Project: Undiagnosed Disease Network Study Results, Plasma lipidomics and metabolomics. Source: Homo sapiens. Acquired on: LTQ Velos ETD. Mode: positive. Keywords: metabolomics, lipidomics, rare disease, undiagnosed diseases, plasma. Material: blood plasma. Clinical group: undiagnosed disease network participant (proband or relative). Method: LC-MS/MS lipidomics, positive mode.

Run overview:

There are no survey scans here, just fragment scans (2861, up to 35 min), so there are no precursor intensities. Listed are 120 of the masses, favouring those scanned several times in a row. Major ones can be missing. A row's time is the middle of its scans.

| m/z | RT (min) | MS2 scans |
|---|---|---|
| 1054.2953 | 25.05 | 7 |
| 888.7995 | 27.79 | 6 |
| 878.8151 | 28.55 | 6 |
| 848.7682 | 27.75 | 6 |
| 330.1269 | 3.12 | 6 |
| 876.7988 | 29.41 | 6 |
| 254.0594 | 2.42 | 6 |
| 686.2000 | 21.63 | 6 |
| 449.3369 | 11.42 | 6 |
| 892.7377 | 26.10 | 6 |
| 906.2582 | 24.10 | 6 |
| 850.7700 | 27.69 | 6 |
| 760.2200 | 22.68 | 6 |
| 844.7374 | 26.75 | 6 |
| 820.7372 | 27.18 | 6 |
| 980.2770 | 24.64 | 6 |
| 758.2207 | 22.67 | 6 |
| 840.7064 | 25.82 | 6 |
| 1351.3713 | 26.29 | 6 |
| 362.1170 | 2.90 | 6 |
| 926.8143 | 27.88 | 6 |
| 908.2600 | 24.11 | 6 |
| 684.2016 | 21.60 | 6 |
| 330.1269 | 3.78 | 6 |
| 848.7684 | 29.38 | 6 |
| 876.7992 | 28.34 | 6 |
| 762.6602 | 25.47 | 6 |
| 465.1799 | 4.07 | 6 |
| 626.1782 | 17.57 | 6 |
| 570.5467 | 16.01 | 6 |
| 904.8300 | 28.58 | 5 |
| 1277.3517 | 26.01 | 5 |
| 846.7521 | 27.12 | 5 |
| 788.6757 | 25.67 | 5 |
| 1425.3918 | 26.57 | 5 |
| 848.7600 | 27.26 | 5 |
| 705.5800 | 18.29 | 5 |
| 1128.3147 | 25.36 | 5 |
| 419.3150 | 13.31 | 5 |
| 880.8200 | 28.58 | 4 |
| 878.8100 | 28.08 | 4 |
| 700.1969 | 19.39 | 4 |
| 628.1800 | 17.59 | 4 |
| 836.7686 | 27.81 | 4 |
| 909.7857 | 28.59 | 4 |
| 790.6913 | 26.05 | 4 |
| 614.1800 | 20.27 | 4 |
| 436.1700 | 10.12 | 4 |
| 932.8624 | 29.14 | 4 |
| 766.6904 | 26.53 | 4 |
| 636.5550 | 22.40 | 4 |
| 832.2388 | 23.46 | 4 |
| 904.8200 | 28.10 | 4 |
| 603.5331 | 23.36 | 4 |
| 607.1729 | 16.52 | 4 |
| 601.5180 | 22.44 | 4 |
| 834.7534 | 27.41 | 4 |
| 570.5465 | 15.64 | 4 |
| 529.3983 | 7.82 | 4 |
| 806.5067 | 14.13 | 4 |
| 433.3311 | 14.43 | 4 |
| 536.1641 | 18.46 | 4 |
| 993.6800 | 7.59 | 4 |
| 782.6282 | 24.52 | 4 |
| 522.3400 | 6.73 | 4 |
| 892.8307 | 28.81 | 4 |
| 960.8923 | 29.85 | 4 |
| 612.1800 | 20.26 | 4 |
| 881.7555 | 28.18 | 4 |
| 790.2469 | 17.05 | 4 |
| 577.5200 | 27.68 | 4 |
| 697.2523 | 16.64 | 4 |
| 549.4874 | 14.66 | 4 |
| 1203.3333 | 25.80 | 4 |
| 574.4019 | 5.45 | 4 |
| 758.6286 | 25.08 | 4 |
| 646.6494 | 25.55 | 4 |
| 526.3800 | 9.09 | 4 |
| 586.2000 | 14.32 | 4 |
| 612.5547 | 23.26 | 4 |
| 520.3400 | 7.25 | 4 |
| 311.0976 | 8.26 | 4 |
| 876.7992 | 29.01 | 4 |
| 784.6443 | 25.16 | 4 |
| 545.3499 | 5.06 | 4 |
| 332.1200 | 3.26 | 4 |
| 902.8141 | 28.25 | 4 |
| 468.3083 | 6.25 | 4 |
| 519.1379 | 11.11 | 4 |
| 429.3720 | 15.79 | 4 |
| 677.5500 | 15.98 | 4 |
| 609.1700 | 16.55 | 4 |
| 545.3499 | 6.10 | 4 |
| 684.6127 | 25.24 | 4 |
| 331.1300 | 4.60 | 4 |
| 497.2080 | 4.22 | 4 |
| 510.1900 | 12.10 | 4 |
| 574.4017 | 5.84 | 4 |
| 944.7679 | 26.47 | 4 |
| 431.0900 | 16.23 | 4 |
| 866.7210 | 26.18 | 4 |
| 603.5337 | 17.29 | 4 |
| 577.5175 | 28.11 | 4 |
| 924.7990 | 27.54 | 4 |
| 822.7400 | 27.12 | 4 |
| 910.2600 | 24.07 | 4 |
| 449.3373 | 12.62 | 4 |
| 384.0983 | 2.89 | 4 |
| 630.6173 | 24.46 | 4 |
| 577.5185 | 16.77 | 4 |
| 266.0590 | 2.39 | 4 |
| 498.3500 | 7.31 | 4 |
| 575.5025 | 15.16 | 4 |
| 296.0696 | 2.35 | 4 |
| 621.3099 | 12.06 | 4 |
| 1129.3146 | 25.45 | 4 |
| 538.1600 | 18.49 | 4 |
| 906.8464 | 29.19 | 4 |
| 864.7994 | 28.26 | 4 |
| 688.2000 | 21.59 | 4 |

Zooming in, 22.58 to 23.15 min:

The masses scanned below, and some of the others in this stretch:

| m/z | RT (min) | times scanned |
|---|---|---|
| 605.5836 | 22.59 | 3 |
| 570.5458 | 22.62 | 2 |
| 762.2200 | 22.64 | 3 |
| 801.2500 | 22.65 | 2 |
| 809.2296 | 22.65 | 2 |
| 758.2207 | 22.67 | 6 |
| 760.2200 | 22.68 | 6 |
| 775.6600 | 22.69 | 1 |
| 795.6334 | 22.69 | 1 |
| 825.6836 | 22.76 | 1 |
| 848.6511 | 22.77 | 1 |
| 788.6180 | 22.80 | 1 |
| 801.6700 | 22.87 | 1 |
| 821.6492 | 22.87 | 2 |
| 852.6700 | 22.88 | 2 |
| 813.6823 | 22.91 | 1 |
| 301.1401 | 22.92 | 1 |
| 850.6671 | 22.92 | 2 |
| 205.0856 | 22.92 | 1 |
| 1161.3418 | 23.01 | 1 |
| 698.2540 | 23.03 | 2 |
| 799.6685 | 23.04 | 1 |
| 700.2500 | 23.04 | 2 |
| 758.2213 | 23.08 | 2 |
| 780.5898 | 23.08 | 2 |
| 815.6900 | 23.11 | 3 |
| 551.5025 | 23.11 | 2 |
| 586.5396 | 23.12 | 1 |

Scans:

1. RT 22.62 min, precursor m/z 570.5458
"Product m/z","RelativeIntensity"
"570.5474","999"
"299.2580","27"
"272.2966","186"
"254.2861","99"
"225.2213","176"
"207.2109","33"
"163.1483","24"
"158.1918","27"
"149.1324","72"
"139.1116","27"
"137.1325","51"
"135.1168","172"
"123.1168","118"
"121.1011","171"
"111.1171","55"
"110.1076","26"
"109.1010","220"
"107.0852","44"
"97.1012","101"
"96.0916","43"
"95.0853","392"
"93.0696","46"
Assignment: Small ions: 163.1483 C12H19+, 149.1324 C11H17+, 137.1325 C10H17+, 135.1168 C10H15+, 123.1168 C9H15+, 121.1011 C9H13+, 111.1171 C8H15+, 109.1010 C8H13+, 107.0852 C8H11+, 97.1012 C7H13+, 95.0853 C7H11+, 93.0696 C7H9+.

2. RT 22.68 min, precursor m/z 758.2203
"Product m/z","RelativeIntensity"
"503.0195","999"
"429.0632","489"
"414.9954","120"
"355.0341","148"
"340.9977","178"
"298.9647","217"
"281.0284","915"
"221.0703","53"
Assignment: Likely siloxane background ion. A better scan would help confirm this. (p = 0.93)

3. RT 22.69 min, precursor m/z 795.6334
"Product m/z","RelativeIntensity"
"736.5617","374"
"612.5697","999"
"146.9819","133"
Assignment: C44H89N2NaO6P+; most likely C44H89N2O6P as [M+Na]+. No structure assigned. (p = 0.76). Class: Sphingolipids.
Assigned peaks:
- 146.9819: C2H5NaO4P+
- 736.5617: C41H80NNaO6P+ loss of C3H9N

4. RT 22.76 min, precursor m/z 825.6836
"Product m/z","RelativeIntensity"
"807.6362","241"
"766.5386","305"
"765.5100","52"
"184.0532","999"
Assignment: Likely the lipid SM 43:3;O2 (C48H93N2O6P, [M+H]+). A better scan would help confirm this. (p = 0.81)

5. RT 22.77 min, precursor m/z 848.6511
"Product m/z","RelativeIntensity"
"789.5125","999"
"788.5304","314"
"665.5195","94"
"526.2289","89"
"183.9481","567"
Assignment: Tentative composition C50H91NO7P+. A better scan would help confirm this. Much of the strong signal is not assigned to this ion.

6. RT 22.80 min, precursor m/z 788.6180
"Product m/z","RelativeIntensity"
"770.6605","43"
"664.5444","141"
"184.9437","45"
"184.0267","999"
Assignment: Tentative composition C44H87NO8P+. A better scan would help confirm this.

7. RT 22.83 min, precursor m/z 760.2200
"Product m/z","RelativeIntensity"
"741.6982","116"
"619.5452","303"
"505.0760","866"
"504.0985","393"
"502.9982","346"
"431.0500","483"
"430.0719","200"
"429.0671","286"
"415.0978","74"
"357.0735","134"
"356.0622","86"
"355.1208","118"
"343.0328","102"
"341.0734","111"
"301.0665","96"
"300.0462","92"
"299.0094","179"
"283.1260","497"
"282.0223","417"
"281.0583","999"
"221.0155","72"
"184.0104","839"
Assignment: Likely siloxane background ion. A better scan would help confirm this. (p = 0.93)

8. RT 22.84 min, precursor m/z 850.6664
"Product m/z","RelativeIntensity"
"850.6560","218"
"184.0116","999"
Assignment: Tentative composition C50H93NO7P+. A better scan would help confirm this.

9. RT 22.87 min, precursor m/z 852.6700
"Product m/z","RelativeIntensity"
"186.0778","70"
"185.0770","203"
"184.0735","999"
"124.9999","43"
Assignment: A weak lead: PC O-42:5, C50H92NO7P, [M+H]+. The selected precursor is its M+2 isotope peak. (p = 0.57)

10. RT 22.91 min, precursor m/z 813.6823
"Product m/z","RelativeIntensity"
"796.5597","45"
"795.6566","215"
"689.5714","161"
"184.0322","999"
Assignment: Tentative composition C47H94N2O6P+. A better scan would help confirm this.

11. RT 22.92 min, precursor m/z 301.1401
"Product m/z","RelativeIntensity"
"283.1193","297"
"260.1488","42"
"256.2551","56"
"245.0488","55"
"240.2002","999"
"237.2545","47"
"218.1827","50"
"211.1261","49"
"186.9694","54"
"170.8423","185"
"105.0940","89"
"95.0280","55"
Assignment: Ion formula C16H22NaO4+; adduct and structure open. Another ion of the same compound would help confirm this. Much of the strong signal is not assigned to this ion.

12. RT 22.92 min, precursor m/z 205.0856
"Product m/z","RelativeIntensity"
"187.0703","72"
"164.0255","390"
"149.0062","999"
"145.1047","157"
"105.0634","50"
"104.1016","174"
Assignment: Tentative composition C12H13O3+. A better scan would help confirm this. Much of the strong signal is not assigned to this ion.

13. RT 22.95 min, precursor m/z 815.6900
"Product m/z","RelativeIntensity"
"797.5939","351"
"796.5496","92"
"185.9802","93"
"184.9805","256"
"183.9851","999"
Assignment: Tentative composition C47H94N2O6P+. The selected precursor is its M+2 isotope peak.

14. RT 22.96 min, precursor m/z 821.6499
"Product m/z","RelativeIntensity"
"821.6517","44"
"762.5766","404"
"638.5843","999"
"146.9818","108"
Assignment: C46H91N2NaO6P+; most likely C46H91N2O6P as [M+Na]+. No structure assigned. (p = 0.99). Class: Sphingolipids.
Assigned peaks:
- 146.9818: C2H5NaO4P+
- 762.5766: C43H82NNaO6P+ loss of C3H9N
- 821.6517: precursor

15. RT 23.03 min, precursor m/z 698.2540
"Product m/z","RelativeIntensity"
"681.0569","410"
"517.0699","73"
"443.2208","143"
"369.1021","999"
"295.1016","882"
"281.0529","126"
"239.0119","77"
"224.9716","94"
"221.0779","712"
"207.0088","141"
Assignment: Likely siloxane background ion. A better scan would help confirm this. (p = 0.93)

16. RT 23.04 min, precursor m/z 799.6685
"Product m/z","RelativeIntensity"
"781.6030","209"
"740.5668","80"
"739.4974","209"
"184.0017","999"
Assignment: Ion formula C46H92N2O6P+; adduct and structure open. A better scan would help confirm this.

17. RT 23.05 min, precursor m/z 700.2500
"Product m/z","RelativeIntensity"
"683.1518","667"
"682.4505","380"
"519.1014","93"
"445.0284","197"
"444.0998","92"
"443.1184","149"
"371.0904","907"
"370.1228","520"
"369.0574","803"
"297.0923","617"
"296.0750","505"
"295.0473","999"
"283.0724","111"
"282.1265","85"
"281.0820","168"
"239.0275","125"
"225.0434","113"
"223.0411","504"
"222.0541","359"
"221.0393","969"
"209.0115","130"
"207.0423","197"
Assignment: Likely siloxane background ion. A better scan would help confirm this. (p = 0.93)

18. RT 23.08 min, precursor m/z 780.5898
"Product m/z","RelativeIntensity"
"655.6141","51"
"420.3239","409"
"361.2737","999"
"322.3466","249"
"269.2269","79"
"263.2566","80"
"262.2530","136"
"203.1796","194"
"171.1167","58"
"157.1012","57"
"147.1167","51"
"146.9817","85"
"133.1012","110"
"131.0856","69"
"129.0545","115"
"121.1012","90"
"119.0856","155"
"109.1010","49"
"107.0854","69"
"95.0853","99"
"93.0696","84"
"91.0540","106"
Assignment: Ion formula C45H83NO7P+; adduct and structure open. (p = 1.00).
Assigned peaks:
- 91.0540: C7H7+
- 93.0696: C7H9+
- 95.0853: C7H11+
- 107.0854: C8H11+
- 109.1010: C8H13+
- 119.0856: C9H11+
- 121.1012: C9H13+
- 129.0545: C6H9O3+
- 131.0856: C10H11+
- 133.1012: C10H13+
- 147.1167: C11H15+
- 157.1012: C12H13+
- 171.1167: C13H15+
- 203.1796: C15H23+
- 262.2530: C18H32N+
- 269.2269: C20H29+
- 322.3466: C22H44N+
- 361.2737: C23H37O3+
- 420.3239: C22H47NO4P+

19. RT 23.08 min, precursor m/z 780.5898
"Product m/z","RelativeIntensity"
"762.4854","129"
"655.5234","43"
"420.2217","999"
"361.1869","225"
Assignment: Ion formula C45H83NO7P+; adduct and structure open. (p = 0.98). Class: Glycerophospholipids. A better scan would help confirm this.
Assigned peaks:
- 655.5234: C42H72O3P+

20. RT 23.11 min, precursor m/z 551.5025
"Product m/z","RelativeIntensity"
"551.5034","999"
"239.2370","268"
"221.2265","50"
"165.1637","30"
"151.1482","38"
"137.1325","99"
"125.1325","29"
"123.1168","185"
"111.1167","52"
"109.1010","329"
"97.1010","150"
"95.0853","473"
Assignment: Ion formula C35H67O4+; adduct and structure open. (p = 1.00). Class: Glycerolipids.
Assigned peaks:
- 95.0853: C7H11+
- 97.1010: C7H13+
- 109.1010: C8H13+
- 111.1167: C8H15+
- 123.1168: C9H15+
- 125.1325: C9H17+
- 137.1325: C10H17+
- 151.1482: C11H19+
- 165.1637: C12H21+
- 221.2265: C16H29+
- 239.2370: C16H31O+
- 551.5034: precursor

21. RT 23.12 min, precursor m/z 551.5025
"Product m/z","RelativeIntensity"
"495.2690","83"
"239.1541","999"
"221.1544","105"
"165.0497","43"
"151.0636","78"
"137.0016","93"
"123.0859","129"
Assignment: Ion formula C35H67O4+; adduct and structure open. A better scan would help confirm this. Much of the strong signal is not assigned to this ion.

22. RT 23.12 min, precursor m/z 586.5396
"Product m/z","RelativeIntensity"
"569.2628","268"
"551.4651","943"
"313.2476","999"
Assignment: Tentative composition C35H72NO5+. Much of the strong signal is not assigned to this ion.

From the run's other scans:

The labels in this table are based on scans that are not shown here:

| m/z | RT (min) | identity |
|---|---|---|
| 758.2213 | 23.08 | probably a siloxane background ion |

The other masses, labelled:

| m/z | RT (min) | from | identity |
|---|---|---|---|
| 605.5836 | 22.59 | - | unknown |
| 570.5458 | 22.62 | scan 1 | unknown |
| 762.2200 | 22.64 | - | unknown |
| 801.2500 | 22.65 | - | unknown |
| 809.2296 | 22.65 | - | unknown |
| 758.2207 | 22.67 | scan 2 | probably a siloxane background ion |
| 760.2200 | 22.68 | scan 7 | probably a siloxane background ion |
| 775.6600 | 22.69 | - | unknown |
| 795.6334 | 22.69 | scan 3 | probably C44H89N2O6P [M+Na]+ |
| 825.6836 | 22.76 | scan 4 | likely SM 43:3;O2, C48H93N2O6P [M+H]+ |
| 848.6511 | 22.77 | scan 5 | tentatively C50H91NO7P+ (the spectrum may be mixed) |
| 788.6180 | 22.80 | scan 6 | tentatively C44H87NO8P+ |
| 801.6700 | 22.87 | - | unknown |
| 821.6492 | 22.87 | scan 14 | probably C46H91N2O6P [M+Na]+ |
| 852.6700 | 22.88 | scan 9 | perhaps an isotope peak of C50H93NO7P+ |
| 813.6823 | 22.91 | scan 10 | tentatively C47H94N2O6P+ |
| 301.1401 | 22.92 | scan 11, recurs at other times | probably C16H22NaO4+ (the spectrum may be mixed) (perhaps background, or a peak's tail) |
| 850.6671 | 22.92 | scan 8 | tentatively C50H93NO7P+ |
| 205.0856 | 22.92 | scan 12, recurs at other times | tentatively C12H13O3+ (the spectrum may be mixed) (perhaps background, or a peak's tail) |
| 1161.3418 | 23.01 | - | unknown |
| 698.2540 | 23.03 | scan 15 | probably a siloxane background ion |
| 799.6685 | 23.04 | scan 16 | probably C46H92N2O6P+ |
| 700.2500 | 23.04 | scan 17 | probably a siloxane background ion |
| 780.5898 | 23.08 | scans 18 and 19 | C45H83NO7P+ |
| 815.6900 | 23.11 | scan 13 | perhaps an isotope peak of C47H94N2O6P+ |
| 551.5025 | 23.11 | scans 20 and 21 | C35H67O4+ |
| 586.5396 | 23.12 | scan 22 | tentatively C35H72NO5+ (the spectrum may be mixed) |